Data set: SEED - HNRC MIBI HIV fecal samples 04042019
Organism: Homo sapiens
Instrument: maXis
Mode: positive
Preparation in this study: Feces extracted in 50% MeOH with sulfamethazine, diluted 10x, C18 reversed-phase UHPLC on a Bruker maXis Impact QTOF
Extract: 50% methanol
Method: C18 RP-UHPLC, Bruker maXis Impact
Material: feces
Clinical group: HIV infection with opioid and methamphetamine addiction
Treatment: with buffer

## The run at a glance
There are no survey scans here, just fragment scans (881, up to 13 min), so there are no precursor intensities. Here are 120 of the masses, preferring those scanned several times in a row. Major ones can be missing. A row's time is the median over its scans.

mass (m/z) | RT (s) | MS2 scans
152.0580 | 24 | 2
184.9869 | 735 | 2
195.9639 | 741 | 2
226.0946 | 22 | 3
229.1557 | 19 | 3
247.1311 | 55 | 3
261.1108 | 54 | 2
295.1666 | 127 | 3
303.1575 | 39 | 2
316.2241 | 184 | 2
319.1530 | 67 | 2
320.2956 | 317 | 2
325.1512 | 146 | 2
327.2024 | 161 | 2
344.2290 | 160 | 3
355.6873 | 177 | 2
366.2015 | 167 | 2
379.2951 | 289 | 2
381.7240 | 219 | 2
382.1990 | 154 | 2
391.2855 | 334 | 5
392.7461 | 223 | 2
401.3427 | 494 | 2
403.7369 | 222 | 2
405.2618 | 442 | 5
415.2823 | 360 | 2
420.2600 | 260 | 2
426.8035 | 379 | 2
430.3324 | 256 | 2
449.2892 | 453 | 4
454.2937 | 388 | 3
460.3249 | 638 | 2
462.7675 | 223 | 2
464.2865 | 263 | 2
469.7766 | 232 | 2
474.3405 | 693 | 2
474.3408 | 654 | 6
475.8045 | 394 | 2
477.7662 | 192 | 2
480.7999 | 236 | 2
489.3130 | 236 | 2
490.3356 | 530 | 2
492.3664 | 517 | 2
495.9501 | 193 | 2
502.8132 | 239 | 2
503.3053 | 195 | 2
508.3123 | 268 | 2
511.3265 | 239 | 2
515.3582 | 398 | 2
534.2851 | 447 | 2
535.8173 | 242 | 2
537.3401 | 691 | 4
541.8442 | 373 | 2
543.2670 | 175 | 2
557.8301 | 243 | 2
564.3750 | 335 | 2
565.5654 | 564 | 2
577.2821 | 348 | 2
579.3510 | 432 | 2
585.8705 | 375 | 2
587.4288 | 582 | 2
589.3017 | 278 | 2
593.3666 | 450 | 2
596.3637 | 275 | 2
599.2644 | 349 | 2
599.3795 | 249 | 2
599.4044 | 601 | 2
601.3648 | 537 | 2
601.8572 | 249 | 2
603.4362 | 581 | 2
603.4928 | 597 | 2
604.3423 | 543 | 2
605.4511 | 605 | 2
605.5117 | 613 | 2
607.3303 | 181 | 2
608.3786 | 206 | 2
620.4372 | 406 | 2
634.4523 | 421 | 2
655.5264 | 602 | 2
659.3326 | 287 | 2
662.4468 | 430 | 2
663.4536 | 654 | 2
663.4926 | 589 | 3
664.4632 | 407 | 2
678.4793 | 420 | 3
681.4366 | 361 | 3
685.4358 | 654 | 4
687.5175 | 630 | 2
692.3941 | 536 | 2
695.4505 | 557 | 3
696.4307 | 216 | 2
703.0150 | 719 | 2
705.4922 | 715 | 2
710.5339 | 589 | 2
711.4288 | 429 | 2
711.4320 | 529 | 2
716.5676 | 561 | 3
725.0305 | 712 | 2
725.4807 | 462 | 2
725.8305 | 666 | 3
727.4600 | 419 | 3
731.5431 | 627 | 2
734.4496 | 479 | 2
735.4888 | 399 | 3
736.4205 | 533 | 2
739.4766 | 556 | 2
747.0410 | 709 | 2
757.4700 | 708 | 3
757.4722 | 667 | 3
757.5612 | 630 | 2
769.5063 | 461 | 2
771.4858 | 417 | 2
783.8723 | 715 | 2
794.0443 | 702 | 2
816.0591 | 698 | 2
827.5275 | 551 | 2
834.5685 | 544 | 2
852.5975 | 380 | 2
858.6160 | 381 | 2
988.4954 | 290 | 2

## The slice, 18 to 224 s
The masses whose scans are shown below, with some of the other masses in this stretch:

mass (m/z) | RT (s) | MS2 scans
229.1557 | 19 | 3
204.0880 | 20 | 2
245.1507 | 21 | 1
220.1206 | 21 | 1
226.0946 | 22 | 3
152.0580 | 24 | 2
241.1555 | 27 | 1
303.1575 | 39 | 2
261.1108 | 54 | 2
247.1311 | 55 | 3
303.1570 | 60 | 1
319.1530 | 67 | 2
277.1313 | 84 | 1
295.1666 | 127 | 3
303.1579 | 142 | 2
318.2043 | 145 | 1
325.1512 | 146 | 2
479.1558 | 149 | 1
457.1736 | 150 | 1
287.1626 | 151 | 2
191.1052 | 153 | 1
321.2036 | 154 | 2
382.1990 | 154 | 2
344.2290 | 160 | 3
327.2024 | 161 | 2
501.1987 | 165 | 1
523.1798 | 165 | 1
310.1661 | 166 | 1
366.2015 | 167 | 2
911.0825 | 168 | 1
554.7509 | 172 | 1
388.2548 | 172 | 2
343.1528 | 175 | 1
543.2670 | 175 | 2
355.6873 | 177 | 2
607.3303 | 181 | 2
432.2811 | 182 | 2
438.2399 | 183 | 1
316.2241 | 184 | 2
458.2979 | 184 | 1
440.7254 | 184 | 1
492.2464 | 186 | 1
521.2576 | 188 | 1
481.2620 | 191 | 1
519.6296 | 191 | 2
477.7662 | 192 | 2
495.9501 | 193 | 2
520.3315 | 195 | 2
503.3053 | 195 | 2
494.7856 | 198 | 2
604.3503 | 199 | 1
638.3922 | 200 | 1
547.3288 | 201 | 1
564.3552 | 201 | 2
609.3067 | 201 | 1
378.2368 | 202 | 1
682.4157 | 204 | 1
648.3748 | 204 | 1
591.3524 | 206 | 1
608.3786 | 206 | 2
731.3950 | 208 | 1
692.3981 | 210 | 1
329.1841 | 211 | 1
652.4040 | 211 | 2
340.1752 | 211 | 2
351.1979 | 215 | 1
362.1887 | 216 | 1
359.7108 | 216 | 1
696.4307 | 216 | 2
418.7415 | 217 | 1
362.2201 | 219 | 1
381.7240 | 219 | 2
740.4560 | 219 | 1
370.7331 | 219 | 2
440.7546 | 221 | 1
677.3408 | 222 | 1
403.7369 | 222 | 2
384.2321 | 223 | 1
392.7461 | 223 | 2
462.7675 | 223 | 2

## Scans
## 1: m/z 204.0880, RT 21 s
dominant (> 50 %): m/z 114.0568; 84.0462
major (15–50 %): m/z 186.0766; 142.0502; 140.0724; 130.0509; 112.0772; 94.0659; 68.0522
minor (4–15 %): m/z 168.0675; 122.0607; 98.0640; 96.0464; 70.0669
Tentatively 1-(2,3-dihydroxypropyl)-5-oxopyrrolidine-2-carboxylic acid, O=C(O)C1CCC(=O)N1CC(O)CO (C8H13NO5, [M+H]+). (p = 0.52).
Peak assignments:
  186.0766 = C8H12NO4+ (loss of H2O)
  168.0675 = C8H10NO3+ (loss of 2 H2O)
  142.0502 = C6H8NO3+ (loss of C2H6O2)
  140.0724 = C7H10NO2+ (loss of CH2O2 + H2O)
  130.0509 = C5H8NO3+ (loss of C3H6O2)
  122.0607 = C7H8NO+
  114.0568 = C5H8NO2+ (loss of C3H6O3)
  112.0772 = C6H10NO+ (loss of C2H4O4)
  96.0464 = C5H6NO+
  94.0659 = C6H8N+
  84.0462 = C4H6NO+
  70.0669 = C4H8N+
Ranked candidates for C8H13NO5 [M+H]+:
  1-(2,3-dihydroxypropyl)-5-oxopyrrolidine-2-carboxylic acid, O=C(O)C1CCC(=O)N1CC(O)CO: 0.52
  3-hydroxy-2-(4-hydroxy-2-oxopyrrolidin-1-yl)butanoic acid, CC(O)C(C(=O)O)N1CC(O)CC1=O: 0.04
  O=C(O)CN1C(=O)CCC1C(O)CO (in silico): 0.03
  something else: 0.41

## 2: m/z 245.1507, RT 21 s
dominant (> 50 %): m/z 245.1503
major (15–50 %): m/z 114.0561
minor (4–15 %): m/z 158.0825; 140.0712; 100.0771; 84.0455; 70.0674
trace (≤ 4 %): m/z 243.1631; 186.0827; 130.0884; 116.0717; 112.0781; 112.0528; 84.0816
Likely formula C11H21N2O4 ([M]+, ion C11H21N2O4+). (p = 0.90).
Peak assignments:
  245.1503 = C11H21N2O4+ precursor
  158.0825 = C7H12NO3+ (loss of C4H9NO)
  140.0712 = C7H10NO2+
  130.0884 = C6H12NO2+
  116.0717 = C5H10NO2+
  114.0561 = C5H8NO2+
  100.0771 = C5H10NO+
  84.0816 = C5H10N+
  84.0455 = C4H6NO+
Ranked candidates for C11H21N2O4 [M]+:
  C[N+](C)(C)C(CO)C(=O)N1CCCC1C(=O)O (in silico): 0.18
  something else: 0.82

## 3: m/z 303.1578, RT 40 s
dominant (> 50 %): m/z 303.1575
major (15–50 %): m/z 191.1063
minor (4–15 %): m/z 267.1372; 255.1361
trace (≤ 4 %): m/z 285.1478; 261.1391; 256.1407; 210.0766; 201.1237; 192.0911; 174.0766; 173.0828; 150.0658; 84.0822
Likely formula C14H18N6O2 ([M+H]+, ion C14H19N6O2+). (p = 0.88).
Peak assignments:
  303.1575 = C14H19N6O2+ precursor
  285.1478 = C14H17N6O+ (loss of H2O)
  267.1372 = C14H15N6+ (loss of 2 H2O)
  255.1361 = C13H15N6+ (loss of CH4O2)
  173.0828 = C9H9N4+
  84.0822 = C5H10N+
Ranked candidates for C14H18N6O2 [M+H]+:
  Nc1nc(NC2CC2)c2ncn(C=C3CC3(CO)CO)c2n1: 0.31
  C=CCNc1nc(N)nc2c1ncn2C=C1CC1(CO)CO: 0.05
  something else: 0.64

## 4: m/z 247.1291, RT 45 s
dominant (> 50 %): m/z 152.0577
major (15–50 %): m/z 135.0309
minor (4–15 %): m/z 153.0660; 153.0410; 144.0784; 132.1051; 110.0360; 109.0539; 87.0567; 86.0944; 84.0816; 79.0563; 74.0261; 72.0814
Ion formula probably C11H15N6O+. A better scan would help confirm this. (p = 0.67).
Peak assignments:
  152.0577 = C5H6N5O+ (loss of C6H9N)
  135.0309 = C5H3N4O+
  110.0360 = C4H4N3O+
  87.0567 = C3H7N2O+
  84.0816 = C5H10N+
  79.0563 = C6H7+
  72.0814 = C4H10N+
Ranked candidates for C11H14N6O [M+H]+:
  Nc1nc(N)c2ncn(C3C=CC(CO)C3)c2n1: 0.37
  C=C1C(CO)C1Cn1cnc2c(N)nc(N)nc21: 0.03
  something else: 0.60

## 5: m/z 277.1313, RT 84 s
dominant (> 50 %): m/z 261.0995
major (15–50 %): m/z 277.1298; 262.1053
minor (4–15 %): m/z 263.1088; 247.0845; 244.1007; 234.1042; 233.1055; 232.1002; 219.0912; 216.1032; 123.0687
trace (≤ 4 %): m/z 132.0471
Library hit: 3-Desmethyltrimethoprim; C13H16N4O3; [M+H]+; COc1cc(Cc2cnc(N)nc2N)cc(O)c1OC. Alternative with the same formula: 4-Desmethyltrimethoprim (COc1cc(Cc2cnc(N)nc2N)cc(OC)c1O).
Peak assignments:
  277.1298 = C13H17N4O3+ precursor
  261.0995 = C12H13N4O3+ (loss of CH4)
  247.0845 = C11H11N4O3+ (loss of C2H6)
  233.1055 = C11H13N4O2+ (loss of C2H4O)

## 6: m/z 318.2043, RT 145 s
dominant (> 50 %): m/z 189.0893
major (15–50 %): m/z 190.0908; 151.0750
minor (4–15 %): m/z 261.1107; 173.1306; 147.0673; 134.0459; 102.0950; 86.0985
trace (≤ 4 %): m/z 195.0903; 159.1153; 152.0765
Ion formula probably C14H28N3O5+. A better scan would help confirm this. (p = 0.58).
Peak assignments:
  189.0893 = C7H13N2O4+
  173.1306 = C8H17N2O2+
  147.0673 = C6H11O4+
  134.0459 = C4H8NO4+
  86.0985 = C5H12N+

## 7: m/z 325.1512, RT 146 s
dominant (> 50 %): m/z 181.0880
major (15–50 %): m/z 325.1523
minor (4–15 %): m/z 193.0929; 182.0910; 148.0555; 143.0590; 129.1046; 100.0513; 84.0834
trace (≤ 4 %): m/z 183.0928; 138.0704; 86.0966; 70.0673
Likely formula C14H20N4O5 ([M+H]+, ion C14H21N4O5+). (p = 0.71).
Peak assignments:
  325.1523 = C14H21N4O5+ precursor
  193.0929 = C5H13N4O4+
  181.0880 = C10H13O3+
  129.1046 = C6H13N2O+
  100.0513 = C3H6N3O+

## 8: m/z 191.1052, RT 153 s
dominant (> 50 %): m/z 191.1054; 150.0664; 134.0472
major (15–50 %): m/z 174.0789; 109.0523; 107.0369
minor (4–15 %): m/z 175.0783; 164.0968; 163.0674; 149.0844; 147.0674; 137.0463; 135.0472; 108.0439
Likely formula C8H10N6 ([M+H]+, ion C8H11N6+). (p = 0.98).
Peak assignments:
  191.1054 = C8H11N6+ precursor
  174.0789 = C8H8N5+ (loss of NH3)
  149.0844 = C7H9N4+ (loss of CH2N2)
  147.0674 = C7H7N4+ (loss of CH4N2)
  134.0472 = C5H4N5+ (loss of C3H7N)
  109.0523 = C4H5N4+ (loss of C4H6N2)
  107.0369 = C4H3N4+ (loss of C4H8N2)
Ranked candidates for C8H10N6 [M+H]+:
  6-N-cyclopropyl-7H-purine-2,6-diamine, Nc1nc(NC2CC2)c2[nH]cnc2n1: 0.47
  something else: 0.53

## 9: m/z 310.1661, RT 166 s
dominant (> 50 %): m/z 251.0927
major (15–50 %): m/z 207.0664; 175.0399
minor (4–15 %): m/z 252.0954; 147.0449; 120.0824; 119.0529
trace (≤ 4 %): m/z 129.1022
Putatively Sinapine (C16H24NO5, [M]+): C(C[N+](C)(C)C)OC(=O)C=Cc1cc(OC)c(O)c(OC)c1.
Peak assignments:
  251.0927 = C13H15O5+ (loss of C3H9N)
  207.0664 = C11H11O4+
  147.0449 = C9H7O2+ coumaroyl acylium

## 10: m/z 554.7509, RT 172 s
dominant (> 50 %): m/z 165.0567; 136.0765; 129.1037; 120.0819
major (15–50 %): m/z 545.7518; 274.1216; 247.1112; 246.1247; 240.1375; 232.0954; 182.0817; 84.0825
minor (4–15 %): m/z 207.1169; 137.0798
By mass alone: 120.0819 C8H10N+, 84.0825 C5H10N+. Commonly read as 120.0819 (phenylalanine immonium), 84.0825 (lysine or pipecolate immonium), though other structures fit. No formula scored well. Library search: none.

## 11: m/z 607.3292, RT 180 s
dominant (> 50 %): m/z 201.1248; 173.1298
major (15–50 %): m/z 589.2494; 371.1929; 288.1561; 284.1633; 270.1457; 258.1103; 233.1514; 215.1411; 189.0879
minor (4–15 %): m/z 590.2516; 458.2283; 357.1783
Likely formula C25H46N6O11 ([M+H]+, ion C25H47N6O11+). (p = 0.99).
Peak assignments:
  284.1633 = C13H22N3O4+
  270.1457 = C12H20N3O4+
  258.1103 = C10H16N3O5+
  215.1411 = C10H19N2O3+
  201.1248 = C9H17N2O3+
  189.0879 = C7H13N2O4+
  173.1298 = C8H17N2O2+

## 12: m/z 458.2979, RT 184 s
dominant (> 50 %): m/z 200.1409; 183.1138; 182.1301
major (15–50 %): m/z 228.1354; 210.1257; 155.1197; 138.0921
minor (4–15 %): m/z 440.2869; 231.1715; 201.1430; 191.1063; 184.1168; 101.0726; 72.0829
Likely formula C21H39N5O6 ([M+H]+, ion C21H40N5O6+). (p = 0.98).
Peak assignments:
  440.2869 = C21H38N5O5+ (loss of H2O)
  231.1715 = C11H23N2O3+
  228.1354 = C10H18N3O3+
  210.1257 = C10H16N3O2+
  200.1409 = C9H18N3O2+
  183.1138 = C9H15N2O2+
  182.1301 = C9H16N3O+
  155.1197 = C8H15N2O+
  138.0921 = C8H12NO+
  101.0726 = C4H9N2O+
Ranked candidates for C21H39N5O6 [M+H]+:
  CC(C)CC(NC(=O)C(NC(=O)C(NC(=O)C(N)CCC(N)=O)C(C)C)C(C)C)C(=O)O (in silico): 0.11
  CCC(C)C(NC(=O)C(NC(=O)C(NC(=O)C(N)CCC(N)=O)C(C)C)C(C)C)C(=O)O (in silico): 0.07
  something else: 0.82

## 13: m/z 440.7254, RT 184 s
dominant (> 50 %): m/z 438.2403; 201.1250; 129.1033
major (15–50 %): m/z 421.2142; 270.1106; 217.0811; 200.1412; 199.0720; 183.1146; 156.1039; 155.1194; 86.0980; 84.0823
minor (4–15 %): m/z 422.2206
By mass alone: 86.0980 C5H12N+, 84.0823 C5H10N+. Commonly read as 86.0980 (leucine or isoleucine immonium), 84.0823 (lysine or pipecolate immonium), though other structures fit. No formula scored well. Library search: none.

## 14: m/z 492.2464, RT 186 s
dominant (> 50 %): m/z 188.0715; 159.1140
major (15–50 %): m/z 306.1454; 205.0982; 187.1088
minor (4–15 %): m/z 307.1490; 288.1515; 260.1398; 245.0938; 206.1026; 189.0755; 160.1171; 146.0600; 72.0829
Likely formula C23H33N5O7 ([M+H]+, ion C23H34N5O7+). (p = 0.98).
Peak assignments:
  288.1515 = C7H22N5O7+
  260.1398 = C14H18N3O2+
  245.0938 = C13H13N2O3+
  205.0982 = C11H13N2O2+
  188.0715 = C11H10NO2+
  187.1088 = C8H15N2O3+
  159.1140 = C7H15N2O2+
Ranked candidates for C23H33N5O7 [M+H]+:
  CC(C)C(NC(=O)C(N)CO)C(=O)NC(C(=O)NC(Cc1c[nH]c2ccccc12)C(=O)O)C(C)O (in silico): 0.21
  something else: 0.79

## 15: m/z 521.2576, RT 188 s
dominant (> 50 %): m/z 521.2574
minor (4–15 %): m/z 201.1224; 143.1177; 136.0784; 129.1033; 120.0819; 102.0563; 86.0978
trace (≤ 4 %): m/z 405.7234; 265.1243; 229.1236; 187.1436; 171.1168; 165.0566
By mass alone: 120.0819 C8H10N+, 102.0563 C4H8NO2+, 86.0978 C5H12N+. Commonly read as 120.0819 (phenylalanine immonium), 86.0978 (leucine or isoleucine immonium), though other structures fit. No formula scored well. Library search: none.

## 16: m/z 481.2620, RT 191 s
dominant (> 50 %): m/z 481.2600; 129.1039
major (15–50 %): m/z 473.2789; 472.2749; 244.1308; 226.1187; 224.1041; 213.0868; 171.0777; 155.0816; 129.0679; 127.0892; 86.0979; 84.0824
By mass alone: 86.0979 C5H12N+, 84.0824 C5H10N+. Commonly read as 86.0979 (leucine or isoleucine immonium), 84.0824 (lysine or pipecolate immonium), though other structures fit. No formula scored well. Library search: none.

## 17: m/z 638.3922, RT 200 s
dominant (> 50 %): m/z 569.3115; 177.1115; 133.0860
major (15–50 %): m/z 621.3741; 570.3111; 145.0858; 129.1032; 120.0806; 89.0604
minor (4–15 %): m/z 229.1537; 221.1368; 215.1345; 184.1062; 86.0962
Ion formula probably C27H60NO15+. A better scan would help confirm this. (p = 0.73).
Peak assignments:
  621.3741 = C27H57O15+ (loss of NH3)
  145.0858 = C7H13O3+
  133.0860 = C6H13O3+
  89.0604 = C4H9O2+

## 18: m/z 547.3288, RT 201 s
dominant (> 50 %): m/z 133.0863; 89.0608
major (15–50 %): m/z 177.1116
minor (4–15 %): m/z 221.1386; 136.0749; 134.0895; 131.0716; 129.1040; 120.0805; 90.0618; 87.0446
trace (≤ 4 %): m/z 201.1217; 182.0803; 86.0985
By mass alone: 89.0608 C4H9O2+, 87.0446 C4H7O2+. Commonly read as 89.0608 (polyethylene glycol unit), though other structures fit. No formula scored well. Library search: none.

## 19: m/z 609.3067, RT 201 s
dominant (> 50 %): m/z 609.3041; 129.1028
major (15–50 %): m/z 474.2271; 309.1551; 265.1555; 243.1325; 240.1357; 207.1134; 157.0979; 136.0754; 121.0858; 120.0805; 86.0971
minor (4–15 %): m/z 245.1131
By mass alone: 121.0858 C5H13O3+, 86.0971 C5H12N+. Commonly read as 86.0971 (leucine or isoleucine immonium), though other structures fit. No formula scored well. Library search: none.

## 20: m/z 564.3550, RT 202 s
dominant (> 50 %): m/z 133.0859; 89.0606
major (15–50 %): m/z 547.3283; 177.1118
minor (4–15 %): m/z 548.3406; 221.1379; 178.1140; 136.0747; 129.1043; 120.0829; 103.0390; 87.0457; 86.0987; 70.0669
Ion formula C24H54NO13+; adduct and structure open. (p = 1.00).
Peak assignments:
  221.1379 = C10H21O5+
  177.1118 = C8H17O4+
  133.0859 = C6H13O3+
  103.0390 = C4H7O3+
  89.0606 = C4H9O2+
  87.0457 = C4H7O2+

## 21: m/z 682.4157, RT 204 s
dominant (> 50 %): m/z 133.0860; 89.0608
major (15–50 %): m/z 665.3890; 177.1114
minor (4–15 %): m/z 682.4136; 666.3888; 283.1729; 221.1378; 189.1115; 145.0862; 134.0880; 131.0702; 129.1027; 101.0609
Losses from the precursor: NH3 to 665.3890. By mass alone: 89.0608 C4H9O2+. Commonly read as 89.0608 (polyethylene glycol unit), though other structures fit. No formula scored well. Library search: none.

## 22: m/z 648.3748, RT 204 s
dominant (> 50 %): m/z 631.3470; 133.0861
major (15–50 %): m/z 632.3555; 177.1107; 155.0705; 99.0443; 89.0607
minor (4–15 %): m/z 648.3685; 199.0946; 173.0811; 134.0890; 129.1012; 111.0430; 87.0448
Losses from the precursor: NH3 to 631.3470. By mass alone: 89.0607 C4H9O2+, 87.0448 C4H7O2+. Commonly read as 89.0607 (polyethylene glycol unit), though other structures fit. No formula scored well. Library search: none.

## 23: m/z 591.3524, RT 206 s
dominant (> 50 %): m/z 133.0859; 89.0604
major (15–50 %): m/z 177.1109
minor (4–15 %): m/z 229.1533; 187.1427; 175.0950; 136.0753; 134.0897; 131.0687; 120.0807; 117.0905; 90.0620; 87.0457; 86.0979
By mass alone: 89.0604 C4H9O2+, 87.0457 C4H7O2+, 86.0979 C5H12N+. Commonly read as 89.0604 (polyethylene glycol unit), though other structures fit. No formula scored well. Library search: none.

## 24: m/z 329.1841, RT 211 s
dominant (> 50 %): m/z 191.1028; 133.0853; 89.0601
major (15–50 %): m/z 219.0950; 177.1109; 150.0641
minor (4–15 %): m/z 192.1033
Ion formula probably C19H25N2O3+. A better scan would help confirm this.

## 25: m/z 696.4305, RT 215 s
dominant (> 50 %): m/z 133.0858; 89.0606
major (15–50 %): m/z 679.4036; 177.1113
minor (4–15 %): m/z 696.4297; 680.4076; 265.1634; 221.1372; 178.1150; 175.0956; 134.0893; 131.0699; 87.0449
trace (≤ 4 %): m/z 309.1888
Losses from the precursor: NH3 to 679.4036. By mass alone: 89.0606 C4H9O2+, 87.0449 C4H7O2+. Commonly read as 89.0606 (polyethylene glycol unit), though other structures fit. No formula scored well. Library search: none.

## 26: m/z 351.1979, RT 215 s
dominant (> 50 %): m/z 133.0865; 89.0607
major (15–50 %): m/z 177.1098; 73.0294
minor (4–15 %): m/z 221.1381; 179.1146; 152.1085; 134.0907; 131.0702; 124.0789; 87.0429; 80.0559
By mass alone: 89.0607 C4H9O2+, 73.0294 C3H5O2+. Commonly read as 89.0607 (polyethylene glycol unit), though other structures fit. No formula scored well. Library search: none.

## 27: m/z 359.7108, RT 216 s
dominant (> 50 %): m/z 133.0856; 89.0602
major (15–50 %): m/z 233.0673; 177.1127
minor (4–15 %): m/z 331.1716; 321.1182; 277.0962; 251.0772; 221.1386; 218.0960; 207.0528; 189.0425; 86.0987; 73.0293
By mass alone: 89.0602 C4H9O2+, 73.0293 C3H5O2+. Commonly read as 89.0602 (polyethylene glycol unit), though other structures fit. No formula scored well. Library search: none.

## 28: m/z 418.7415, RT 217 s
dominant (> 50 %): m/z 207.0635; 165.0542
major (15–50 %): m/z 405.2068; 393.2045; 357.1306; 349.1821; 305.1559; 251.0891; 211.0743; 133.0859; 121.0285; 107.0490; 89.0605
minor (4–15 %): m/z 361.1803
By mass alone: 89.0605 C4H9O2+. Commonly read as 89.0605 (polyethylene glycol unit), though other structures fit. No formula scored well. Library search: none.

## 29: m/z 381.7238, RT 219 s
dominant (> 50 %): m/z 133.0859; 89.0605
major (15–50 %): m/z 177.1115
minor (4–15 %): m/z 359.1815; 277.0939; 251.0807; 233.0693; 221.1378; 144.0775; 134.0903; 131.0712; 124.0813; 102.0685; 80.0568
By mass alone: 89.0605 C4H9O2+. Commonly read as 89.0605 (polyethylene glycol unit), though other structures fit. No formula scored well. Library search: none.

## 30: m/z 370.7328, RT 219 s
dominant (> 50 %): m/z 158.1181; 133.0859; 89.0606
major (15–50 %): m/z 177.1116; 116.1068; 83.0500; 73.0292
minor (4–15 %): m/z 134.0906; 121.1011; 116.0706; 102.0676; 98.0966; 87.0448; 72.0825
By mass alone: 116.0706 C5H10NO2+, 98.0966 C6H12N+, 89.0606 C4H9O2+, 87.0448 C4H7O2+, 73.0292 C3H5O2+, 72.0825 C4H10N+. Commonly read as 89.0606 (polyethylene glycol unit), though other structures fit. No formula scored well. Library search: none.

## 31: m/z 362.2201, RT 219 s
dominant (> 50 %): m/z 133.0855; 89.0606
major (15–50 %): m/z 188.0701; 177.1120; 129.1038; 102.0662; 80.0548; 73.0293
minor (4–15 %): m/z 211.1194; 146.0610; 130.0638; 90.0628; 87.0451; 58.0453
By mass alone: 89.0606 C4H9O2+, 87.0451 C4H7O2+, 73.0293 C3H5O2+. Commonly read as 89.0606 (polyethylene glycol unit), though other structures fit. No formula scored well. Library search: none.

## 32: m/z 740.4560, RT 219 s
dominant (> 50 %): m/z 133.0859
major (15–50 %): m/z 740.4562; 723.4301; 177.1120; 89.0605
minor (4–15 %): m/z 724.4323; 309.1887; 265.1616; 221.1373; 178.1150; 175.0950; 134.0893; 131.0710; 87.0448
Losses from the precursor: NH3 to 723.4301. By mass alone: 89.0605 C4H9O2+, 87.0448 C4H7O2+. Commonly read as 89.0605 (polyethylene glycol unit), though other structures fit. No formula scored well. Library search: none.

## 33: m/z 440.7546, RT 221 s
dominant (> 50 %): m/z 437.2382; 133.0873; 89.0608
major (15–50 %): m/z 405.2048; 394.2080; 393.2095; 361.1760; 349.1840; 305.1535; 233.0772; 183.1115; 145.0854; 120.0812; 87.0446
By mass alone: 89.0608 C4H9O2+, 87.0446 C4H7O2+. Commonly read as 89.0608 (polyethylene glycol unit), though other structures fit. No formula scored well. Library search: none.

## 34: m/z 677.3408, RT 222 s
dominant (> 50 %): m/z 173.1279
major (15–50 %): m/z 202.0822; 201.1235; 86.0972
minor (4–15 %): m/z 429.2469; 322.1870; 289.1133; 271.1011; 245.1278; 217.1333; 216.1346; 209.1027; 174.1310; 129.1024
By mass alone: 86.0972 C5H12N+. Commonly read as 86.0972 (leucine or isoleucine immonium), though other structures fit. No formula scored well. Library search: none.

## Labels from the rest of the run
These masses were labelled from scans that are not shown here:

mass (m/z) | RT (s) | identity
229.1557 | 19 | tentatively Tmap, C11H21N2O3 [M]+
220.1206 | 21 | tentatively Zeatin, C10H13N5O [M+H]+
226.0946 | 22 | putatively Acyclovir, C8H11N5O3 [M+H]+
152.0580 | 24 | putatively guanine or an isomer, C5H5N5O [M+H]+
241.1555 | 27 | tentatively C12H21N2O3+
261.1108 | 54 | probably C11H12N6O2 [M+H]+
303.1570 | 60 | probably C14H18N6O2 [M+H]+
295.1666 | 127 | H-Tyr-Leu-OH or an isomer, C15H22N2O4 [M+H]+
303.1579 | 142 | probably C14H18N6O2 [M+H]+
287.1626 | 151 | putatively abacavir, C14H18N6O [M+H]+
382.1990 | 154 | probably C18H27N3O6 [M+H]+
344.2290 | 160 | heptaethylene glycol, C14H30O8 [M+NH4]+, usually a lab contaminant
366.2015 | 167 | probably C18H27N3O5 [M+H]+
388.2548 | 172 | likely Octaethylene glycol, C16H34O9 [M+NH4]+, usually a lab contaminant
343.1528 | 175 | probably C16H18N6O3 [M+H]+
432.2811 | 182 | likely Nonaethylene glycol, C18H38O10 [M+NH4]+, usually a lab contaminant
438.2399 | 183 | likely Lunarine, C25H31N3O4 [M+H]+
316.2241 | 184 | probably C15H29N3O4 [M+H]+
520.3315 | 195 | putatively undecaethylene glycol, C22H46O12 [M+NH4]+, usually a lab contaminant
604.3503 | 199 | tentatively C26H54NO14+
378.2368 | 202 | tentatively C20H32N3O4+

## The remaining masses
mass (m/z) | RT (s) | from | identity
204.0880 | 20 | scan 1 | tentatively 1-(2,3-dihydroxypropyl)-5-oxopyrrolidine-2-carboxylic acid, C8H13NO5 [M+H]+
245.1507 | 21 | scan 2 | probably C11H21N2O4 [M]+
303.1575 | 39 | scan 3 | probably C14H18N6O2 [M+H]+
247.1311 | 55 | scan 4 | tentatively C11H15N6O+
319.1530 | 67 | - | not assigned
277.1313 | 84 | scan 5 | putatively 3-Desmethyltrimethoprim or an isomer, C13H16N4O3 [M+H]+
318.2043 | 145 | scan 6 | tentatively C14H28N3O5+
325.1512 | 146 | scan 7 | probably C14H20N4O5 [M+H]+
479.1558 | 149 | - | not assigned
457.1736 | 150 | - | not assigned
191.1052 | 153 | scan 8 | probably C8H10N6 [M+H]+
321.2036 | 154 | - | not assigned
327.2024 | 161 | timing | probably [M+H]+ of the molecule that gives 344.2290 (heptaethylene glycol), usually a lab contaminant
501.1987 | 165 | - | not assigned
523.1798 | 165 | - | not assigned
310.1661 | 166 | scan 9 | putatively Sinapine, C16H24NO5 [M]+
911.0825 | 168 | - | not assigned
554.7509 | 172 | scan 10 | not assigned
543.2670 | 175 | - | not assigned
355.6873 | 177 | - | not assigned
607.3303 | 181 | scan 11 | probably C25H46N6O11 [M+H]+
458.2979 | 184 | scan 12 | probably C21H39N5O6 [M+H]+
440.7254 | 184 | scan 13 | not assigned
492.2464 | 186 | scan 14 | probably C23H33N5O7 [M+H]+
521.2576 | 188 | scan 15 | not assigned
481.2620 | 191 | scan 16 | not assigned
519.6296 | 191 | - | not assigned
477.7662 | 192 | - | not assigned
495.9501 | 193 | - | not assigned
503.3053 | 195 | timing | probably [M+H]+ of the molecule that gives 520.3315 (putatively undecaethylene glycol), usually a lab contaminant
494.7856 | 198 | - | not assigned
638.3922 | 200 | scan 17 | tentatively C27H60NO15+
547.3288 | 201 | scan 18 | not assigned
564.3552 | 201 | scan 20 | C24H54NO13+, in a PEG-type series, so probably a contaminant
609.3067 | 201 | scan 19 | not assigned
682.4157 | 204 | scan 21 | not assigned
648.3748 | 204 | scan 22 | not assigned
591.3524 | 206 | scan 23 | not assigned
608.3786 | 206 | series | likely a PEG-type polymer or detergent, in a series 44.026 Da apart in neutral mass
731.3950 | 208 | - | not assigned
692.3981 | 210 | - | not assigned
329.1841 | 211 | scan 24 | tentatively C19H25N2O3+
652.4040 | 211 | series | likely a PEG-type polymer or detergent, in a series 44.026 Da apart in neutral mass
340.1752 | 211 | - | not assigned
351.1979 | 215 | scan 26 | not assigned
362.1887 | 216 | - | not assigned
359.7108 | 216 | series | likely a PEG-type polymer or detergent, in a series 44.026 Da apart in neutral mass
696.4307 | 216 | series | likely a PEG-type polymer or detergent, in a series 44.026 Da apart in neutral mass
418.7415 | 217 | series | likely a PEG-type polymer or detergent, in a series 44.026 Da apart in neutral mass
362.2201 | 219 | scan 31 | not assigned
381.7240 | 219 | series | likely a PEG-type polymer or detergent, in a series 44.026 Da apart in neutral mass
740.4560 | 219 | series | likely a PEG-type polymer or detergent, in a series 44.026 Da apart in neutral mass
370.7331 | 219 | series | likely a PEG-type polymer or detergent, in a series 44.026 Da apart in neutral mass
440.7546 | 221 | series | likely a PEG-type polymer or detergent, in a series 44.026 Da apart in neutral mass
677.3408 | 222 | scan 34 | not assigned
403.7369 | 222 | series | likely a PEG-type polymer or detergent, in a series 44.026 Da apart in neutral mass
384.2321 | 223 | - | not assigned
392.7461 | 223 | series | likely a PEG-type polymer or detergent, in a series 44.026 Da apart in neutral mass
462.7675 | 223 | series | likely a PEG-type polymer or detergent, in a series 44.026 Da apart in neutral mass

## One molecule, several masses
- At 160 s, 2 masses probably come from one molecule, heptaethylene glycol (C14H30O8), usually a lab contaminant: 344.2290 [M+NH4]+ and 327.2024 [M+H]+.
- At 195 s, 2 masses probably come from one molecule, putatively undecaethylene glycol (C22H46O12), usually a lab contaminant: 520.3315 [M+NH4]+ and 503.3053 [M+H]+.